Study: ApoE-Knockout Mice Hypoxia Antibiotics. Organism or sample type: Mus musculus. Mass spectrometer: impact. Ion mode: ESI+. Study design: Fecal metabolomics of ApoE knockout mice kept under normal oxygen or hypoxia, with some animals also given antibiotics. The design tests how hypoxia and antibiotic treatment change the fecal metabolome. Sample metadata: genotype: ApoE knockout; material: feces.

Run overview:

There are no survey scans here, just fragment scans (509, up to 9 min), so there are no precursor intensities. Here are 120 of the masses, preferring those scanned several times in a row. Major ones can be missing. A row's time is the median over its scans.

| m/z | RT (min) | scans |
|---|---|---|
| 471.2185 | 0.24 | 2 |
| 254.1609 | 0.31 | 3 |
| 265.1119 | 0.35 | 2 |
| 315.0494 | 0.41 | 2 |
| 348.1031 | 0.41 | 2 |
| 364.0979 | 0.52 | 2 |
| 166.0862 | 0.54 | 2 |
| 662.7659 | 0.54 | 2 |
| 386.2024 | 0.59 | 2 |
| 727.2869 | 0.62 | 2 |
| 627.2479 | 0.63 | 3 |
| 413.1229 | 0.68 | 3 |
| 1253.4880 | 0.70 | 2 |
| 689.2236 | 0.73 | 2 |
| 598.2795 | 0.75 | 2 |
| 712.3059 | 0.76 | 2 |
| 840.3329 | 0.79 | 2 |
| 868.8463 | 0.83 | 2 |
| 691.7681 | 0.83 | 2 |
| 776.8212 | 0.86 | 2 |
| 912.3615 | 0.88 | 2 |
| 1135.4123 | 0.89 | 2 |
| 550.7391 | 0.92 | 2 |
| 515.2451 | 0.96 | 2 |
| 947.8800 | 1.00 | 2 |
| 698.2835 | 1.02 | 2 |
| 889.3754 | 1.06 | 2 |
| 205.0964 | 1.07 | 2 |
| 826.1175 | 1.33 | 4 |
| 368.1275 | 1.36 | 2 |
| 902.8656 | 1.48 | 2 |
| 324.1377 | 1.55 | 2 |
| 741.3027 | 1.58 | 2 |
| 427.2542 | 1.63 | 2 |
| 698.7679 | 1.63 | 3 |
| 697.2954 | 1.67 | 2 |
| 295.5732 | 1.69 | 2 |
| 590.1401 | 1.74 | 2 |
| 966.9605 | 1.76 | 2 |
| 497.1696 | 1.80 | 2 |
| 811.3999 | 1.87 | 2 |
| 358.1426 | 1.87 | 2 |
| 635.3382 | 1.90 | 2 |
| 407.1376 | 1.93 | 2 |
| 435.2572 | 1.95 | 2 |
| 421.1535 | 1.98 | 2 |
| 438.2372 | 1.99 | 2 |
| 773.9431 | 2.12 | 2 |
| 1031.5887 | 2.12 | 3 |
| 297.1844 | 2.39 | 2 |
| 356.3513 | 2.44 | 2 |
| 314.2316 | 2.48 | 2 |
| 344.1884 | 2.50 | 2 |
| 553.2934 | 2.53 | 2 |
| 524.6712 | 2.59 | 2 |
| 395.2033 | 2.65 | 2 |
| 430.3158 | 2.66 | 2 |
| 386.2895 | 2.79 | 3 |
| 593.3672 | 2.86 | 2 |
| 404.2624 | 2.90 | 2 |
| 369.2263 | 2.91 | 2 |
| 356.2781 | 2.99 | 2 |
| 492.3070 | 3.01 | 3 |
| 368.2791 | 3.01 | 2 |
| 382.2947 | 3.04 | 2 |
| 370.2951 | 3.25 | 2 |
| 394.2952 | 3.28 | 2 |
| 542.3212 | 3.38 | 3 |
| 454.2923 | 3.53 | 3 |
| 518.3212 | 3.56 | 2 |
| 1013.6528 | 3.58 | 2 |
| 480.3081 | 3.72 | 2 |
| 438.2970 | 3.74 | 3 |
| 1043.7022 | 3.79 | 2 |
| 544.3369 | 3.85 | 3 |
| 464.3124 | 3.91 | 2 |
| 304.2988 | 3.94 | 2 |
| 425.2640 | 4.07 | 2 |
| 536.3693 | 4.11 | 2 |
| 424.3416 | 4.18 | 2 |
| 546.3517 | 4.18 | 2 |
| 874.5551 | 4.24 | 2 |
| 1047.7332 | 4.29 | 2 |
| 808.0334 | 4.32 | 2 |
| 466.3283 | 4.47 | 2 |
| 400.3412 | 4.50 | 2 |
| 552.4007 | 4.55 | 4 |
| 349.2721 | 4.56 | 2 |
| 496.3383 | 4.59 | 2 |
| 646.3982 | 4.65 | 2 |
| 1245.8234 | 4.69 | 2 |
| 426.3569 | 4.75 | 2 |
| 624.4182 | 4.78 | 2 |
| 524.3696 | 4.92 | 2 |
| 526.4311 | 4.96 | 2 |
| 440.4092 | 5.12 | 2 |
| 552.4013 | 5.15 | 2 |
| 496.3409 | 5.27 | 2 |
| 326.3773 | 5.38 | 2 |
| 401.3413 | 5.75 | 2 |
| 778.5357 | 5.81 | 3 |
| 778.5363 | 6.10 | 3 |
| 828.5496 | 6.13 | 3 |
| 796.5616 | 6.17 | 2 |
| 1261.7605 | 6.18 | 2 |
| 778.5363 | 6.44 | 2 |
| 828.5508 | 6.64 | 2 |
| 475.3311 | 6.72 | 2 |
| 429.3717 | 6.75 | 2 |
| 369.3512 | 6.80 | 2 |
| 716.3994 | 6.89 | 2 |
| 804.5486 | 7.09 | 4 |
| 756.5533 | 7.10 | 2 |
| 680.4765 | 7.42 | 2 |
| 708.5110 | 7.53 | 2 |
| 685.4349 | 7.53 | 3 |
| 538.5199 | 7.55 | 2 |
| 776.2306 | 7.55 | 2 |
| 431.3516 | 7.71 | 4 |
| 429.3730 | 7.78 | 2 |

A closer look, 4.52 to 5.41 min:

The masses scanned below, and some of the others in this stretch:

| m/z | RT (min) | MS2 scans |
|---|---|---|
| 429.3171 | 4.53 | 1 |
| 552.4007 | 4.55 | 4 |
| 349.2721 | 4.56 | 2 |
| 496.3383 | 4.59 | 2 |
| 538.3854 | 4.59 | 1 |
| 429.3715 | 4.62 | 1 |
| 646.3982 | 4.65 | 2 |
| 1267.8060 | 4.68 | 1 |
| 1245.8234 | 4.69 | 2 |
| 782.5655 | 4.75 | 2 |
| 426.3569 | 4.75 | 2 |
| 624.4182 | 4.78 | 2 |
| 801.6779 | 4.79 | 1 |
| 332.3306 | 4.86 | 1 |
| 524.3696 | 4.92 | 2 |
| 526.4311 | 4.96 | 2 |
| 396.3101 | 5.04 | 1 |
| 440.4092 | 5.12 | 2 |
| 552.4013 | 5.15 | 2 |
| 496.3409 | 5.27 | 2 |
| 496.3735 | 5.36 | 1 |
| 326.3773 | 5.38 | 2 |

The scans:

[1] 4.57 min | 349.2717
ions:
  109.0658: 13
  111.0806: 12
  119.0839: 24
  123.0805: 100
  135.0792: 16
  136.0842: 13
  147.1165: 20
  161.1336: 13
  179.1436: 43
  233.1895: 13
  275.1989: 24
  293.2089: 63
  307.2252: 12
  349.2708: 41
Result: Best ion formula, uncertain: C22H37O3+. (p = 0.54).
Annotated peaks: 109.0658 C7H9O+; 111.0806 C7H11O+; 123.0805 C8H11O+; 135.0792 C9H11O+; 147.1165 C11H15+; 179.1436 C12H19O+; 233.1895 C16H25O+; 275.1989 C18H27O2+; 293.2089 C18H29O3+; 307.2252 C19H31O3+; 349.2708 C22H37O3+ precursor
Candidates for C22H36O3 [M+H]+, with the chance of each: CCCC=Cc1oc(CCCCCCCCCCC(=O)O)c(C)c1C (17%); 12,15-Epoxy-13,14-dimethyleicosa-10,12,14-trienoic acid, CCCCCc1oc(C=CCCCCCCCCC(=O)O)c(C)c1C (7%); not listed (76%)

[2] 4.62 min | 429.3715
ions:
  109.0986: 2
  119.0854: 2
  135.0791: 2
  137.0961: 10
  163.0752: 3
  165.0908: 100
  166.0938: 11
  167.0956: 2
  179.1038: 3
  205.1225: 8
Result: Ion C29H49O2+, likely [M+H]+ of C29H48O2; structure open. (p = 0.84). Likely class: Prenol lipids.
Annotated peaks: 137.0961 C9H13O+; 165.0908 C10H13O2+; 205.1225 C13H17O2+
Candidates for C29H48O2 [M+H]+, with the chance of each: Cc1c(C)c2c(c(C)c1O)CCC(C)(C=CCC(C)CCCC(C)CCCC(C)C)O2 (19%); Cc1c(C)c2c(c(C)c1O)CCC(C)(CCCC(C)CCCC(C)CCC1CC1C)O2 (5%); C=C(C)C(CCC(C)CCCC(C)C)CCC1(C)CCc2c(C)c(O)c(C)c(C)c2O1 (4%); CCCCCCCCCCCCCC=CCC1(C)CCc2c(C)c(O)c(C)c(C)c2O1 (3%); not listed (69%)

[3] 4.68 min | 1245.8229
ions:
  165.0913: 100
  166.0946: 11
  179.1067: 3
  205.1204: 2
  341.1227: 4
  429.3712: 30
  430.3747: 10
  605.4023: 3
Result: Best ion formula, uncertain: C70H117O18+. (p = 0.77). Likely class: Prenol lipids.
Annotated peaks: 165.0913 C10H13O2+; 341.1227 C16H21O8+; 429.3712 C29H49O2+

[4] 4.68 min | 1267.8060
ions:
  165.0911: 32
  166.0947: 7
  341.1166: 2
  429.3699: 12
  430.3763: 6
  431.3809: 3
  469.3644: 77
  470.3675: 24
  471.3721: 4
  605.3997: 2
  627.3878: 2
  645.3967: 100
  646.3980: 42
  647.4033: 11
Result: Composition C70H116NaO18+; not identified further. Much of the strong signal is not assigned to this ion.

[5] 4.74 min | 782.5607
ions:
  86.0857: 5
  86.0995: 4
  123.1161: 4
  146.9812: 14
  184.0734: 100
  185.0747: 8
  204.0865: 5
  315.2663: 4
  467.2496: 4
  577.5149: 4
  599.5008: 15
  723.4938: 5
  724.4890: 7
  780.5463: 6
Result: Best ion formula, uncertain: C42H82NNaO8P+. (p = 0.85). Likely class: Glycerophospholipids. This scan alone may not settle the call.
Annotated peaks: 146.9812 C2H5NaO4P+; 204.0865 C8H14NO5+; 723.4938 C39H73NaO8P+; 724.4890 C38H72NNaO8P+

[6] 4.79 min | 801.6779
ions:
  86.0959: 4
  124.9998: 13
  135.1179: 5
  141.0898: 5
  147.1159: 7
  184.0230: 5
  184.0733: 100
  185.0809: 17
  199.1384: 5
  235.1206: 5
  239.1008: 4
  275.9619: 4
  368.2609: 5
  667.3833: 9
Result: Best ion formula, uncertain: C46H94N2O6P+. (p = 0.66). Likely class: Sphingolipids.
Annotated peaks: 86.0959 C5H12N+; 124.9998 C2H6O4P+; 141.0898 C8H13O2+; 147.1159 C11H15+; 184.0733 C5H15NO4P+; 235.1206 C9H20N2O3P+

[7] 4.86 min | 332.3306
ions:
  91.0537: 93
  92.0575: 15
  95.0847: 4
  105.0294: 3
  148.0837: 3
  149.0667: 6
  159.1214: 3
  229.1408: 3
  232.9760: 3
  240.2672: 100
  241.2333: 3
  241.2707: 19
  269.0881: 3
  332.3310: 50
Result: Composition C23H42N+; not identified further. (p = 0.98). Likely class: Benzene and substituted derivatives. This scan alone may not settle the call.
Annotated peaks: 91.0537 C7H7+; 240.2672 C16H34N+; 332.3310 C23H42N+ precursor

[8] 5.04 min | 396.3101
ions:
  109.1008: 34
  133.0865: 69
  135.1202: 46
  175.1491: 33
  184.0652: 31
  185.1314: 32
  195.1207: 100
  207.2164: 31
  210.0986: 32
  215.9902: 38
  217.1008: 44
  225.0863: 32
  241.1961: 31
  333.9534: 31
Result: Best ion formula, uncertain: C23H42NO4+. Much of the strong signal is not assigned to this ion.

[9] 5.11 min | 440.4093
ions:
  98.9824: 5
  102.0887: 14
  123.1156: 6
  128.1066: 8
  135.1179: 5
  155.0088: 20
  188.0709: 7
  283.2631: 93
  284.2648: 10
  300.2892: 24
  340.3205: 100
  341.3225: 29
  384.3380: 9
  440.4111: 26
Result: Best ion formula, uncertain: C27H54NO3+. This scan alone may not settle the call. (p = 0.88).
Annotated peaks: 123.1156 C9H15+; 283.2631 C18H35O2+; 300.2892 C18H38NO2+; 340.3205 C21H42NO2+; 440.4111 C27H54NO3+ precursor

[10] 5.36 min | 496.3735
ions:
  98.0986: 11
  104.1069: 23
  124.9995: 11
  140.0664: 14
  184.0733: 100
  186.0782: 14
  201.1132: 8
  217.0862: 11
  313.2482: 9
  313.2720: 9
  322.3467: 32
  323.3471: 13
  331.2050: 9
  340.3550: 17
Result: Ion C25H55NO6P+, likely [M+H]+ of C25H54NO6P; structure open. (p = 0.86). Likely class: Glycerophospholipids.
Annotated peaks: 104.1069 C5H14NO+; 124.9995 C2H6O4P+; 184.0733 C5H15NO4P+; 313.2720 C19H37O3+; 322.3467 C22H44N+; 340.3550 C22H46NO+

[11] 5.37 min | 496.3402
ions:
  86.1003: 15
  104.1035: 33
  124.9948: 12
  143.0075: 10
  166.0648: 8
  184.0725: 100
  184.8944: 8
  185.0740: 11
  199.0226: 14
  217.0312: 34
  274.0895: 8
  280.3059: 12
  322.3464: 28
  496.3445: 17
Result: Composition C24H51NO7P+; not identified further.

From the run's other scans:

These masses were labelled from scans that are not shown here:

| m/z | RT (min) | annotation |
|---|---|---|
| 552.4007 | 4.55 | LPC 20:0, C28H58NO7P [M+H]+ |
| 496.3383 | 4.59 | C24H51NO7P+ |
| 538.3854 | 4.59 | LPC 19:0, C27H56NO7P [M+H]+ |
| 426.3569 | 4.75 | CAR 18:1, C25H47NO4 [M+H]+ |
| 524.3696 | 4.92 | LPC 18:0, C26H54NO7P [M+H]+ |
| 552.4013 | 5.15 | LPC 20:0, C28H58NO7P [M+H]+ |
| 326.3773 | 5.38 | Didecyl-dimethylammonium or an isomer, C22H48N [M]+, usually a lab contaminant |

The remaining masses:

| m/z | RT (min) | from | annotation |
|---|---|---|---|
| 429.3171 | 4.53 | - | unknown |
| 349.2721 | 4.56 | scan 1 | tentatively C22H37O3+ |
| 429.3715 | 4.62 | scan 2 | probably C29H48O2 [M+H]+ |
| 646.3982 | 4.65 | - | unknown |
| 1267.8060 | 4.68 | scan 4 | probably C70H116NaO18+ (the spectrum may be mixed) |
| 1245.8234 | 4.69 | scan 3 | tentatively C70H117O18+ |
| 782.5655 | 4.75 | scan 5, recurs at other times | tentatively C42H82NNaO8P+ (perhaps background, or a peak's tail) |
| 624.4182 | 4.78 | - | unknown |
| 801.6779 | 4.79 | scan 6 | tentatively C46H94N2O6P+ |
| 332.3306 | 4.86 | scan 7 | probably C23H42N+ |
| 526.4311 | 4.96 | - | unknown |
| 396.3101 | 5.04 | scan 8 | tentatively C23H42NO4+ (the spectrum may be mixed) |
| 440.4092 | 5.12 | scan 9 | tentatively C27H54NO3+ |
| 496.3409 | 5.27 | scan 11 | probably C24H51NO7P+ |
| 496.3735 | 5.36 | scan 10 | probably C25H54NO6P [M+H]+ |